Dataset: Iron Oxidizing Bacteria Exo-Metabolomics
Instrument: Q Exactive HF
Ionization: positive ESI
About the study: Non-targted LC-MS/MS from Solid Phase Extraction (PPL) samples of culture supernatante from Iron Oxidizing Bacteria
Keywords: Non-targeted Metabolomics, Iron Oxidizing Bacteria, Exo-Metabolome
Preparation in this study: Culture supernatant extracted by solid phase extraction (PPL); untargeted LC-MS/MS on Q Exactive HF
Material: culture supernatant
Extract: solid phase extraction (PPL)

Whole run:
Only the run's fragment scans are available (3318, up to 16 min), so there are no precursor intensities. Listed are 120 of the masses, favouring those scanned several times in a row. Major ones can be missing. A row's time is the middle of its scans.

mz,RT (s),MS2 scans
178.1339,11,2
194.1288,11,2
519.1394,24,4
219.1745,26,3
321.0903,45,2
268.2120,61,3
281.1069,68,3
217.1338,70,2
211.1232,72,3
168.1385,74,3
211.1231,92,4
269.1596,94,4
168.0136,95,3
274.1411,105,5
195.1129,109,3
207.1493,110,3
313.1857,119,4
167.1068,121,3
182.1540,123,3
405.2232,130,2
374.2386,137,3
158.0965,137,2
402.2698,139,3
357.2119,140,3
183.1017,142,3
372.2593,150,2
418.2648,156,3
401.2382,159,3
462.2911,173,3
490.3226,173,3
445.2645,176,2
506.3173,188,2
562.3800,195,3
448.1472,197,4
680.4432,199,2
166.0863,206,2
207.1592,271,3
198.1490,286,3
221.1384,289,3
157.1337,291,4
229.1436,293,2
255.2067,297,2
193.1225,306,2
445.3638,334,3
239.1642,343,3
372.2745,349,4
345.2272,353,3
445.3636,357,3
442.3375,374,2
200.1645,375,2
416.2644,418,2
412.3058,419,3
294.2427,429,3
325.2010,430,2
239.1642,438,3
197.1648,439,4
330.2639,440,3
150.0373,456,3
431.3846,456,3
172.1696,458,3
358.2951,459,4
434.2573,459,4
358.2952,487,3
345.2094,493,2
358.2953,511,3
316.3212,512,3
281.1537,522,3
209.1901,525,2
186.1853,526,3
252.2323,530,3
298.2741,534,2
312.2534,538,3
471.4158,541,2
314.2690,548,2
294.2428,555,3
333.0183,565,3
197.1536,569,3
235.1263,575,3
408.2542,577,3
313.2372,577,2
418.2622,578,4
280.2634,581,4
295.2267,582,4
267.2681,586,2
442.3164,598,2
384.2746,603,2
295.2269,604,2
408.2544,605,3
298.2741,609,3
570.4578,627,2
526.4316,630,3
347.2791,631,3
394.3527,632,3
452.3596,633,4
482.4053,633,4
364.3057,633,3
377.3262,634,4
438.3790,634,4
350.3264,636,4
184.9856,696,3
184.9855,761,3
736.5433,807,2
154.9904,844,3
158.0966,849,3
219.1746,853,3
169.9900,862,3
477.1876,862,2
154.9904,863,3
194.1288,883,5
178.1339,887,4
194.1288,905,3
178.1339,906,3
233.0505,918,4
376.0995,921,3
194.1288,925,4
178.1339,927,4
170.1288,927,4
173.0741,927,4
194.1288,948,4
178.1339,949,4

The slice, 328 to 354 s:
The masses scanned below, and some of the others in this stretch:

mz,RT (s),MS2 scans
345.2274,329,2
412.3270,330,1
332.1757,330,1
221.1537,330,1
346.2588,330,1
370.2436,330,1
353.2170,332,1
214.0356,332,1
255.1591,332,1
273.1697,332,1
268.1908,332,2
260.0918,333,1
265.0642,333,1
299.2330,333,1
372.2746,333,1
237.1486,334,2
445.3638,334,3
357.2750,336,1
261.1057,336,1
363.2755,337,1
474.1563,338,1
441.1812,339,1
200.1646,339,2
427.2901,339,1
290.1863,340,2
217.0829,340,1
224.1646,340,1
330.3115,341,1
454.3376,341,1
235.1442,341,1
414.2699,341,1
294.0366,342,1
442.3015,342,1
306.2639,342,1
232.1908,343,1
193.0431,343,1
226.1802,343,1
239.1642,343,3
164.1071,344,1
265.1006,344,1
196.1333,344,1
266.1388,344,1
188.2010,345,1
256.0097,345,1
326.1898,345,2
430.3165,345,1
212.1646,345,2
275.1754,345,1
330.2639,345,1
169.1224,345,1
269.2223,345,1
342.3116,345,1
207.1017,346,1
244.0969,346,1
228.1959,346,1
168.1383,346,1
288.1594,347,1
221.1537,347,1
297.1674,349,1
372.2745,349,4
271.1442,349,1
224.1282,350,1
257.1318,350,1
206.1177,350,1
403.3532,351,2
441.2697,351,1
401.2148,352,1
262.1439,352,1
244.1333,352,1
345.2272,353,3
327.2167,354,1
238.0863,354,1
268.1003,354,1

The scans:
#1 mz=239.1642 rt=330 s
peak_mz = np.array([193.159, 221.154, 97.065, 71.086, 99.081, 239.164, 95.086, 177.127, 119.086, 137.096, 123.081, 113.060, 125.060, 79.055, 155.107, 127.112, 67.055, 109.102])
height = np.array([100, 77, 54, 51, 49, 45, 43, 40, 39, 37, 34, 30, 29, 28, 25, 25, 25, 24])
Composition C14H23O3+; not identified further. Estimated probability 1.00.
Annotated peaks: 67.055 C5H7+ | 71.086 C5H11+ | 79.055 C6H7+ | 95.086 C7H11+ | 97.065 C6H9O+ | 99.081 C6H11O+ | 109.102 C8H13+ | 113.060 C6H9O2+ | 119.086 C9H11+ | 123.081 C8H11O+ | 125.060 C7H9O2+ | 127.112 C8H15O+ | 137.096 C9H13O+ | 155.107 C9H15O2+ loss of C5H8O | 177.127 C12H17O+ loss of C2H6O2 | 193.159 C13H21O+ loss of CH2O2 | 221.154 C14H21O2+ loss of H2O | 239.164 precursor

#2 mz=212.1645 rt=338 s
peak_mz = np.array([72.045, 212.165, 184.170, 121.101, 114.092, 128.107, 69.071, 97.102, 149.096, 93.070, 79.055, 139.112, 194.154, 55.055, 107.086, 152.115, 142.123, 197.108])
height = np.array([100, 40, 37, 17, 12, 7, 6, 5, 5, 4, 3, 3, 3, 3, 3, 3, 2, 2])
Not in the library, but it fragments like a known compound (CN(C)C(=O)CCCCCCCCCO) offset by -4.0313 = -H4. Ion C12H22NO2+, neutral C12H21NO2. Treat the relationship as a lead only.
Annotated peaks: 55.055 C4H7+ | 69.071 C5H9+ | 72.045 C3H6NO+ | 79.055 C6H7+ | 93.070 C7H9+ | 107.086 C8H11+ | 114.092 C6H12NO+ loss of C6H10O | 128.107 C7H14NO+ loss of C5H8O | 142.123 C8H16NO+ loss of C4H6O | 149.096 C10H13O+ | 194.154 C12H20NO+ loss of H2O | 212.165 precursor

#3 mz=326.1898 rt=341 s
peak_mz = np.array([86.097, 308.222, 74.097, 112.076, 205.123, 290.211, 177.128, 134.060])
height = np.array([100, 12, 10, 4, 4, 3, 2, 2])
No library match. Candidate ion formulas, none certain: C16H28N3O2S+ 0.31; C24H24N+ 0.21. Fragments with one fitting formula: 86.097 C5H12N+, 74.097 C4H12N+. Possible markers: 86.097 (leucine or isoleucine immonium).

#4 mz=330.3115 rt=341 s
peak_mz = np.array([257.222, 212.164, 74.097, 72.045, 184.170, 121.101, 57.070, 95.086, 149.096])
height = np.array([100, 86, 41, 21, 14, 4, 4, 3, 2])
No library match. Formula: undetermined. Fragments with one fitting formula: 74.097 C4H12N+, 72.045 C3H6NO+.

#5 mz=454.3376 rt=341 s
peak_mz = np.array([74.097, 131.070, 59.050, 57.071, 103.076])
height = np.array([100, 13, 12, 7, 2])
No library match. Candidate ion formulas, none certain: C22H48NO8+ 0.66. Assuming C22H48NO8+: fragments: 131.070 C6H11O3+, 59.050 C3H7O+, 57.071 C4H9+.

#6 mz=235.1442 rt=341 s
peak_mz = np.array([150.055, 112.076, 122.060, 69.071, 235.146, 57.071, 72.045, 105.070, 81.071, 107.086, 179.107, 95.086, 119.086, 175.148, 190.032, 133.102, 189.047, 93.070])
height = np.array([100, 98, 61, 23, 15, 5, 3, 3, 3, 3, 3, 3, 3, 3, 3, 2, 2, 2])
[M+H]+ of C13H18N2O2; a weak lead is N-(4-hydroxyphenyl)-N-methylpiperidine-1-carboxamide, CN(C(=O)N1CCCCC1)c1ccc(O)cc1 or something close to it. Estimated probability 0.51.
Annotated peaks: 57.071 C4H9+ | 69.071 C5H9+ | 112.076 C6H10NO+ | 122.060 C7H8NO+ | 150.055 C8H8NO2+ loss of C5H11N | 235.146 precursor
Structure candidates for C13H18N2O2 [M+H]+, most likely first: N-(4-hydroxyphenyl)-N-methylpiperidine-1-carboxamide, CN(C(=O)N1CCCCC1)c1ccc(O)cc1 (17%) | none of these (83%)

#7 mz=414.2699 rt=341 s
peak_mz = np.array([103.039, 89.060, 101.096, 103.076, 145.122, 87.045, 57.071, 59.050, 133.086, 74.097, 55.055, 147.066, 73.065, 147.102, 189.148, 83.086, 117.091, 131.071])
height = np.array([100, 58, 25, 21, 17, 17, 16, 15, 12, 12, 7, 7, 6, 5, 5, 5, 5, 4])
Tentatively CCCCOCCOCCOCCOCCOCCOCCOCC(=O)O (C18H36O9, [M+NH4]+). Estimated probability 0.66.
Annotated peaks: 55.055 C4H7+ | 57.071 C4H9+ | 59.050 C3H7O+ | 73.065 C4H9O+ | 83.086 C6H11+ | 87.045 C4H7O2+ | 89.060 C4H9O2+ | 101.096 C6H13O+ | 103.039 C4H7O3+ | 103.076 C5H11O2+ | 117.091 C6H13O2+ | 131.071 C6H11O3+ | 133.086 C6H13O3+ | 145.122 C8H17O2+ | 147.066 C6H11O4+ | 147.102 C7H15O3+ | 189.148 C10H21O3+
Structure candidates for C18H36O9 [M+NH4]+, most likely first: CCCCOCCOCCOCCOCCOCCOCCOCC(=O)O (66%) | CC(C)(C)OC(=O)COCCOCCOCCOCCOCCOCCO (4%) | none of these (30%)

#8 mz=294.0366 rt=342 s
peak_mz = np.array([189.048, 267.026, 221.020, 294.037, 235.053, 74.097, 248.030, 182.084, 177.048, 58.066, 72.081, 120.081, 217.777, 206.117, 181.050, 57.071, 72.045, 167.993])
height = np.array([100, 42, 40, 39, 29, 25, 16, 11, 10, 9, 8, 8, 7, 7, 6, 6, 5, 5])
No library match. Formula: undetermined. Mass differences fit HCN to 267.026. Fragments with one fitting formula: 74.097 C4H12N+, 72.081 C4H10N+, 72.045 C3H6NO+, 58.066 C3H8N+, 57.071 C4H9+.

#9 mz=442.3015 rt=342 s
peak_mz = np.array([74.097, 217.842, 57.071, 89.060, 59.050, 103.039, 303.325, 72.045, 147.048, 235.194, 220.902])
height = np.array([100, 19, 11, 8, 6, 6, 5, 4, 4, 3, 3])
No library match. Candidate ion formulas, none certain: C20H44NO9+ 0.38. Fragments with one fitting formula: 103.039 C4H7O3+, 89.060 C4H9O2+, 74.097 C4H12N+.

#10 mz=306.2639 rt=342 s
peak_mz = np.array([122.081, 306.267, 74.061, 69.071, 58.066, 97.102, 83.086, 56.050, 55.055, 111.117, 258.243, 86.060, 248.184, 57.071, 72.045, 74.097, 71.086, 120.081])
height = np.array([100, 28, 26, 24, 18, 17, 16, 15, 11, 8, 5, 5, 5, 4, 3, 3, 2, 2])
Tentative composition C16H36NO4+. Estimated probability 0.88.
Annotated peaks: 55.055 C4H7+ | 56.050 C3H6N+ | 57.071 C4H9+ | 58.066 C3H8N+ | 69.071 C5H9+ | 74.061 C3H8NO+ | 83.086 C6H11+ | 86.060 C4H8NO+ | 97.102 C7H13+ | 111.117 C8H15+ | 122.081 C4H12NO3+ | 258.243 C15H32NO2+ loss of CH4O2 | 306.267 precursor
Structure candidates for C16H35NO4 [M+H]+, most likely first: 2-hydroxy-N,N-bis(2-hydroxyethyl)dodecan-1-amine oxide, CCCCCCCCCCC(O)C[N+]([O-])(CCO)CCO (16%) | [O-][N+](CCO)(CCO)CCCCCCCCCCCCO (in silico) (12%) | none of these (72%)

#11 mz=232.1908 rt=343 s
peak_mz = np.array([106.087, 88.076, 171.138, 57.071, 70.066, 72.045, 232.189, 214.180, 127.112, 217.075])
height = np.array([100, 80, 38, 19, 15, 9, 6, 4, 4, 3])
Likely N,N-bis(2-hydroxyethyl)octanamide, CCCCCCCC(=O)N(CCO)CCO (C12H25NO3, [M+H]+). Estimated probability 0.77. Class: Fatty Acyls.
Annotated peaks: 57.071 C4H9+ | 70.066 C4H8N+ | 72.045 C3H6NO+ | 88.076 C4H10NO+ | 106.087 C4H12NO2+ | 171.138 C10H19O2+ loss of C2H7NO | 232.189 precursor
Structure candidates for C12H25NO3 [M+H]+, most likely first: N,N-bis(2-hydroxyethyl)octanamide, CCCCCCCC(=O)N(CCO)CCO (77%) | none of these (23%)

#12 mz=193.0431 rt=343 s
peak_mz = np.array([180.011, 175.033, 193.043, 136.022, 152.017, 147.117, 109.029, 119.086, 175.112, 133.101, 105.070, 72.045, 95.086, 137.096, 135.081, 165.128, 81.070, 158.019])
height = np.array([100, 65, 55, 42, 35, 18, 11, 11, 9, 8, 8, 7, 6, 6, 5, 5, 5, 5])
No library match. Formula: undetermined. Mass differences fit H2O to 175.033. Fragments with one fitting formula: 105.070 C8H9+.

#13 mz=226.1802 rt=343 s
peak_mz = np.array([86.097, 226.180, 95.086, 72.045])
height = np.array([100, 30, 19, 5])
Likely formula C13H23NO2 ([M+H]+, ion C13H24NO2+). Estimated probability 0.75.
Annotated peaks: 72.045 C3H6NO+ | 86.097 C5H12N+ | 95.086 C7H11+ | 226.180 precursor

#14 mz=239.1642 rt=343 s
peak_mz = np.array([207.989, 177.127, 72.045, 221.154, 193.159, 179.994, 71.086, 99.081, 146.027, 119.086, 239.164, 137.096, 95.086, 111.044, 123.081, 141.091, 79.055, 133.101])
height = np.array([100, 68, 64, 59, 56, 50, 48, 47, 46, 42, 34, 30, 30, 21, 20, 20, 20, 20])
Composition C14H23O3+; not identified further. Estimated probability 0.99.
Annotated peaks: 71.086 C5H11+ | 79.055 C6H7+ | 95.086 C7H11+ | 99.081 C6H11O+ | 111.044 C6H7O2+ | 119.086 C9H11+ | 123.081 C8H11O+ | 133.101 C10H13+ | 137.096 C9H13O+ | 141.091 C8H13O2+ loss of C6H10O | 177.127 C12H17O+ loss of C2H6O2 | 193.159 C13H21O+ loss of CH2O2 | 221.154 C14H21O2+ loss of H2O | 239.164 precursor

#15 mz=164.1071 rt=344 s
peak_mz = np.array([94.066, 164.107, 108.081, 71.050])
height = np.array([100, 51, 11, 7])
Likely formula C10H13NO ([M+H]+, ion C10H14NO+). Estimated probability 0.92.
Annotated peaks: 71.050 C4H7O+ loss of C6H7N | 94.066 C6H8N+ loss of C4H6O | 108.081 C7H10N+ loss of C3H4O | 164.107 precursor

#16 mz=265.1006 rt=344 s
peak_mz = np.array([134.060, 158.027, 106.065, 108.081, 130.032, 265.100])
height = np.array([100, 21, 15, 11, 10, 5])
Likely formula C13H16N2O2S ([M+H]+, ion C13H17N2O2S+). Estimated probability 0.87.
Annotated peaks: 106.065 C7H8N+ | 108.081 C7H10N+ | 130.032 C5H8NOS+ | 134.060 C8H8NO+ | 158.027 C6H8NO2S+ | 265.100 precursor

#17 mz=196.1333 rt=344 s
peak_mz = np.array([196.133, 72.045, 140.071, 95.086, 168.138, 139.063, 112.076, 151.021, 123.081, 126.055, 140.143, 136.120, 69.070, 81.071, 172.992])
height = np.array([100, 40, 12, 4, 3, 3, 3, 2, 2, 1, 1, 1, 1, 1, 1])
Composition C11H18NO2+; not identified further. Estimated probability 0.99.
Annotated peaks: 72.045 C3H6NO+ | 95.086 C7H11+ | 112.076 C6H10NO+ loss of C5H8O | 123.081 C8H11O+ loss of C3H7NO | 140.071 C7H10NO2+ loss of C4H8 | 168.138 C10H18NO+ loss of CO | 196.133 precursor

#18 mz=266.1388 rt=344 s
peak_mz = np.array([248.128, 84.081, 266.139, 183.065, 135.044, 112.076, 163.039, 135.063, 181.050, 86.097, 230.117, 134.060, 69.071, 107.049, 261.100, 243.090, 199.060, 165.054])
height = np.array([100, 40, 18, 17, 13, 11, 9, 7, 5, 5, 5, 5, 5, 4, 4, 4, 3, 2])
Composition C14H20NO4+; not identified further. Estimated probability 0.99.
Annotated peaks: 69.071 C5H9+ | 84.081 C5H10N+ | 86.097 C5H12N+ | 107.049 C7H7O+ | 112.076 C6H10NO+ | 134.060 C8H8NO+ | 135.044 C8H7O2+ | 163.039 C9H7O3+ | 181.050 C9H9O4+ loss of C5H11N | 183.065 C9H11O4+ loss of C5H9N | 248.128 C14H18NO3+ loss of H2O | 266.139 precursor

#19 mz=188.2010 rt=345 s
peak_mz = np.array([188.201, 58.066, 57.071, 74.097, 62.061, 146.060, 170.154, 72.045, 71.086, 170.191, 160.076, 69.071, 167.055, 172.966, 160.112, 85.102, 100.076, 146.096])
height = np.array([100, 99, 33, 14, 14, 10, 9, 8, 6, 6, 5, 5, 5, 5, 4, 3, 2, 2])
Likely formula C11H25NO ([M+H]+, ion C11H26NO+). Estimated probability 0.87.
Annotated peaks: 57.071 C4H9+ | 58.066 C3H8N+ | 62.061 C2H8NO+ | 69.071 C5H9+ | 71.086 C5H11+ | 74.097 C4H12N+ | 170.191 C11H24N+ loss of H2O | 188.201 precursor

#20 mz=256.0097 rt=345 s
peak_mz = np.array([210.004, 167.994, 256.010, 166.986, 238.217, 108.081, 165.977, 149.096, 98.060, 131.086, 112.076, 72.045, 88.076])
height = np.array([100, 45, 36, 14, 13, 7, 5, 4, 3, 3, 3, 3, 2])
Tentatively 3-(1,3-benzothiazol-2-ylsulfanyl)-2-hydroxypropanoic acid, O=C(O)C(O)CSc1nc2ccccc2s1 (C10H9NO3S2, [M+H]+). Estimated probability 0.51.
Annotated peaks: 108.081 C7H10N+ | 166.986 C7H5NS2+• | 167.994 C7H6NS2+ loss of C3H4O3 | 210.004 C9H8NOS2+ loss of CH2O2 | 256.010 precursor
Structure candidates for C10H9NO3S2 [M+H]+, most likely first: 3-(1,3-benzothiazol-2-ylsulfanyl)-2-hydroxypropanoic acid, O=C(O)C(O)CSc1nc2ccccc2s1 (51%) | none of these (49%)

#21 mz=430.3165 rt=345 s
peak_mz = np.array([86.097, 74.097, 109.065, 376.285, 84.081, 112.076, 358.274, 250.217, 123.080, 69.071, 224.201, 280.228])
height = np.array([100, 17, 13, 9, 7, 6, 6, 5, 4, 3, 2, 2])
Likely formula C23H43NO6 ([M+H]+, ion C23H44NO6+). Estimated probability 0.74.
Annotated peaks: 74.097 C4H12N+ | 84.081 C5H10N+ | 86.097 C5H12N+ | 109.065 C7H9O+ | 112.076 C6H10NO+ | 123.080 C8H11O+ | 250.217 C16H28NO+

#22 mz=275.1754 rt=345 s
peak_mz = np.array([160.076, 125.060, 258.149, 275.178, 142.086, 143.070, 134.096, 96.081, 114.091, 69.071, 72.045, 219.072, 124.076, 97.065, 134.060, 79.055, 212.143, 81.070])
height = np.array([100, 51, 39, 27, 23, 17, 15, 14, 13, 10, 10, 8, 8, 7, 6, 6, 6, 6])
Composition C16H23N2O2+; not identified further. Estimated probability 0.99.
Annotated peaks: 69.071 C5H9+ | 72.045 C3H6NO+ | 79.055 C6H7+ | 81.070 C6H9+ | 96.081 C6H10N+ | 97.065 C6H9O+ | 114.091 C6H12NO+ | 124.076 C7H10NO+ | 125.060 C7H9O2+ | 134.060 C8H8NO+ | 134.096 C9H12N+ | 142.086 C7H12NO2+ | 160.076 C10H10NO+ | 275.178 precursor

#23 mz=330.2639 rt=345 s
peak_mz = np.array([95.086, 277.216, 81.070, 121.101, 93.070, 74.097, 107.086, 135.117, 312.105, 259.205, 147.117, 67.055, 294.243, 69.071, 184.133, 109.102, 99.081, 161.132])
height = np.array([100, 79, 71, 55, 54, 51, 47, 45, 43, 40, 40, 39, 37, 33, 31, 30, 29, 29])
Composition C18H36NO4+; not identified further. Estimated probability 0.98.
Annotated peaks: 67.055 C5H7+ | 69.071 C5H9+ | 81.070 C6H9+ | 93.070 C7H9+ | 95.086 C7H11+ | 99.081 C6H11O+ | 107.086 C8H11+ | 109.102 C8H13+ | 121.101 C9H13+ | 135.117 C10H15+ | 147.117 C11H15+ | 161.132 C12H17+ | 184.133 C10H18NO2+ | 277.216 C18H29O2+ loss of 2 H2O + NH3 | 294.243 C18H32NO2+ loss of 2 H2O

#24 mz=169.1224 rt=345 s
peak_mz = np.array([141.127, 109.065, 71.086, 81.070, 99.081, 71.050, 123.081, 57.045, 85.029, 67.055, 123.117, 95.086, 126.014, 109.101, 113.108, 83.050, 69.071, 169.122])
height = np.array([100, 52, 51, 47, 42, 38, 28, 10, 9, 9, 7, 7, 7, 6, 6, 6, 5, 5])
Composition C10H17O2+; not identified further. Estimated probability 1.00.
Annotated peaks: 67.055 C5H7+ | 69.071 C5H9+ | 71.050 C4H7O+ loss of C6H10O | 71.086 C5H11+ loss of C5H6O2 | 81.070 C6H9+ loss of C4H8O2 | 83.050 C5H7O+ loss of C5H10O | 85.029 C4H5O2+ loss of C6H12 | 95.086 C7H11+ loss of C3H6O2 | 99.081 C6H11O+ loss of C4H6O | 109.065 C7H9O+ loss of C3H8O | 109.101 C8H13+ loss of C2H4O2 | 123.081 C8H11O+ loss of C2H6O | 123.117 C9H15+ loss of CH2O2 | 141.127 C9H17O+ loss of CO | 169.122 precursor

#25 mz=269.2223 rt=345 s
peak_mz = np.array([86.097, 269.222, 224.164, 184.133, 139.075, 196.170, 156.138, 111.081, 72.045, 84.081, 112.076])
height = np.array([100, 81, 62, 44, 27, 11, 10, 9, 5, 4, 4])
Likely formula C15H28N2O2 ([M+H]+, ion C15H29N2O2+). Estimated probability 0.83.
Annotated peaks: 72.045 C3H6NO+ | 84.081 C5H10N+ | 86.097 C5H12N+ | 111.081 C7H11O+ | 112.076 C6H10NO+ | 139.075 C8H11O2+ | 156.138 C9H18NO+ | 184.133 C10H18NO2+ loss of C5H11N | 196.170 C12H22NO+ loss of C3H7NO | 224.164 C13H22NO2+ loss of C2H7N | 269.222 precursor

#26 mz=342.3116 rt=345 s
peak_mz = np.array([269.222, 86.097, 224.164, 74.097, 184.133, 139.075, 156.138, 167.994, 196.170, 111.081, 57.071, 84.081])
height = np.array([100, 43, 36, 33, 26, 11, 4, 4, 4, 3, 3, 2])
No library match. Formula: undetermined. Fragments with one fitting formula: 86.097 C5H12N+, 74.097 C4H12N+. Possible markers: 86.097 (leucine or isoleucine immonium).

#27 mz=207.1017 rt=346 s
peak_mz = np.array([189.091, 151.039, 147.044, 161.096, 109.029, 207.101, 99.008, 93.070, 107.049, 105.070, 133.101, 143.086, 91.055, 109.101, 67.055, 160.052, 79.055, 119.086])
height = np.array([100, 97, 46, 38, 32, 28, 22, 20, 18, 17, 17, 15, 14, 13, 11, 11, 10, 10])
Composition C12H15O3+; not identified further. Estimated probability 1.00.
Annotated peaks: 67.055 C5H7+ | 79.055 C6H7+ | 91.055 C7H7+ | 93.070 C7H9+ | 99.008 C4H3O3+ | 105.070 C8H9+ | 107.049 C7H7O+ | 109.029 C6H5O2+ loss of C6H10O | 109.101 C8H13+ loss of C4H2O3 | 119.086 C9H11+ loss of C3H4O3 | 133.101 C10H13+ loss of C2H2O3 | 143.086 C11H11+ loss of CH2O2 + H2O | 147.044 C9H7O2+ loss of C3H8O | 151.039 C8H7O3+ loss of C4H8 | 160.052 C10H8O2+• | 161.096 C11H13O+ loss of CH2O2 | 189.091 C12H13O2+ loss of H2O | 207.101 precursor

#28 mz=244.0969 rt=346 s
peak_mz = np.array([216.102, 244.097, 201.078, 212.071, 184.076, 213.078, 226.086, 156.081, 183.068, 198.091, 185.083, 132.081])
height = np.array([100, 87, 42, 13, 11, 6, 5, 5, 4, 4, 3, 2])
Likely formula C14H13NO3 ([M+H]+, ion C14H14NO3+). Estimated probability 0.96.
Annotated peaks: 156.081 C11H10N+ loss of C3H4O3 | 184.076 C12H10NO+ loss of C2H4O2 | 198.091 C13H12NO+ loss of CH2O2 | 201.078 C12H11NO2+• | 212.071 C13H10NO2+ loss of CH4O | 216.102 C13H14NO2+ loss of CO | 226.086 C14H12NO2+ loss of H2O | 244.097 precursor

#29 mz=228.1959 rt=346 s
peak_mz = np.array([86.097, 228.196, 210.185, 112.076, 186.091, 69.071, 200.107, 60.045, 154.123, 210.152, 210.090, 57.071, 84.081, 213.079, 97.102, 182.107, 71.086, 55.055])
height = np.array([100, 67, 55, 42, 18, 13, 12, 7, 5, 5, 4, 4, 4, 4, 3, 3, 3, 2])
Likely formula C13H25NO2 ([M+H]+, ion C13H26NO2+). Estimated probability 0.95.
Annotated peaks: 60.045 C2H6NO+ | 69.071 C5H9+ | 86.097 C5H12N+ | 112.076 C6H10NO+ | 154.123 C9H16NO+ loss of C4H10O | 210.185 C13H24NO+ loss of H2O | 228.196 precursor

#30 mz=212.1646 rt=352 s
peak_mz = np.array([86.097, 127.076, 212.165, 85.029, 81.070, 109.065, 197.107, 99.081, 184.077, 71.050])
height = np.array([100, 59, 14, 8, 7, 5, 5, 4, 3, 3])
Composition C12H22NO2+; not identified further. Estimated probability 1.00.
Annotated peaks: 81.070 C6H9+ | 85.029 C4H5O2+ | 86.097 C5H12N+ | 109.065 C7H9O+ | 127.076 C7H11O2+ loss of C5H11N | 212.165 precursor

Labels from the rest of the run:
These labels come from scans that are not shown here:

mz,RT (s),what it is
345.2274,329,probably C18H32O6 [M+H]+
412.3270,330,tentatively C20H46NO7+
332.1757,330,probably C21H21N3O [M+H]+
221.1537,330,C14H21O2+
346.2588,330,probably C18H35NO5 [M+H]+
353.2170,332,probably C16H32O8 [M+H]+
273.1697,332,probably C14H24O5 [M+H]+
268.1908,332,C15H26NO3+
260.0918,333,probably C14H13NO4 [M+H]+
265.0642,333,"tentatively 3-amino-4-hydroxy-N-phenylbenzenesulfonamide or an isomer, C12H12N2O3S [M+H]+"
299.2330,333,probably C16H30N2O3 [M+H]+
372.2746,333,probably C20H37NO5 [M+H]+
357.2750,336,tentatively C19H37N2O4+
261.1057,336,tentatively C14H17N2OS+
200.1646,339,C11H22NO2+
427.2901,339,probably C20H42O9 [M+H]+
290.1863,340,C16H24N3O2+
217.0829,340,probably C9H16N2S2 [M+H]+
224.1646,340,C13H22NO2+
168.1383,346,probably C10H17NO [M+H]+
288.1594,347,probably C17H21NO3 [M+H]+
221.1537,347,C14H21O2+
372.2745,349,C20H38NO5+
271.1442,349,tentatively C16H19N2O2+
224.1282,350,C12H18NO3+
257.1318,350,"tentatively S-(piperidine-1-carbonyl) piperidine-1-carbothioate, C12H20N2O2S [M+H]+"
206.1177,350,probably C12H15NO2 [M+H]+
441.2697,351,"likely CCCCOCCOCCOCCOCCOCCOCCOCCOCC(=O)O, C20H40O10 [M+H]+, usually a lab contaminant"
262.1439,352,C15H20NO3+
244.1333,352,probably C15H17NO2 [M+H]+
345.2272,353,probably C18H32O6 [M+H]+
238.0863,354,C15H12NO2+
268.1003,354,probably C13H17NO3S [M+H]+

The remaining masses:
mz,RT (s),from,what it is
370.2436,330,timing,probably [M+NH4]+ of the molecule that gives 353.2170 (C16H32O8)
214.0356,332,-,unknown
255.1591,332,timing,probably [M+H-H2O]+ of the molecule that gives 273.1697 (C14H24O5)
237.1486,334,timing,probably [M+H-2H2O]+ of the molecule that gives 273.1697 (C14H24O5)
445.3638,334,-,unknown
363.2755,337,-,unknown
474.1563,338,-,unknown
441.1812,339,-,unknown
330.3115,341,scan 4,unknown
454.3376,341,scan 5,unknown
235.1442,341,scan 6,"tentatively N-(4-hydroxyphenyl)-N-methylpiperidine-1-carboxamide or an isomer, C13H18N2O2 [M+H]+"
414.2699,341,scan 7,"tentatively CCCCOCCOCCOCCOCCOCCOCCOCC(=O)O, C18H36O9 [M+NH4]+, usually a lab contaminant"
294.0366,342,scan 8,unknown
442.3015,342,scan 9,unknown
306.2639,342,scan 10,tentatively C16H36NO4+
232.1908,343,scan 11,"likely N,N-bis(2-hydroxyethyl)octanamide, C12H25NO3 [M+H]+, usually a lab contaminant"
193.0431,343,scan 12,unknown
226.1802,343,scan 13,probably C13H23NO2 [M+H]+
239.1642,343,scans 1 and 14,C14H23O3+
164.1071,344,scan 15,probably C10H13NO [M+H]+
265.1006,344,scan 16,probably C13H16N2O2S [M+H]+
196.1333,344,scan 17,C11H18NO2+
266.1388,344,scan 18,C14H20NO4+
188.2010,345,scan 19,probably C11H25NO [M+H]+
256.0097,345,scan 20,"tentatively 3-(1,3-benzothiazol-2-ylsulfanyl)-2-hydroxypropanoic acid, C10H9NO3S2 [M+H]+"
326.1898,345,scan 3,unknown
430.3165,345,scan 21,probably C23H43NO6 [M+H]+
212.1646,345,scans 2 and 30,C12H22NO2+
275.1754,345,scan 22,C16H23N2O2+
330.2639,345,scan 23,C18H36NO4+
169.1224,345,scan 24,C10H17O2+
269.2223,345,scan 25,probably C15H28N2O2 [M+H]+
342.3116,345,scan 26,unknown
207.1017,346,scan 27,C12H15O3+
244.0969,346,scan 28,probably C14H13NO3 [M+H]+
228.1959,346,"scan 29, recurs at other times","probably C13H25NO2 [M+H]+ (perhaps background, or a peak's tail)"
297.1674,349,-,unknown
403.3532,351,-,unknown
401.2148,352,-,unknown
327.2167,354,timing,probably [M+H-H2O]+ of the molecule that gives 345.2272 (C18H32O6)

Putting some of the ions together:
- At 332 s, 2 masses probably come from one molecule, C16H32O8: 353.2170 [M+H]+ and 370.2436 [M+NH4]+.
- At 332 s, 3 masses probably come from one molecule, C14H24O5: 273.1697 [M+H]+, 255.1591 [M+H-H2O]+ and 237.1486 [M+H-2H2O]+.
- At 353 s, 2 masses probably come from one molecule, C18H32O6: 345.2272 [M+H]+ and 327.2167 [M+H-H2O]+.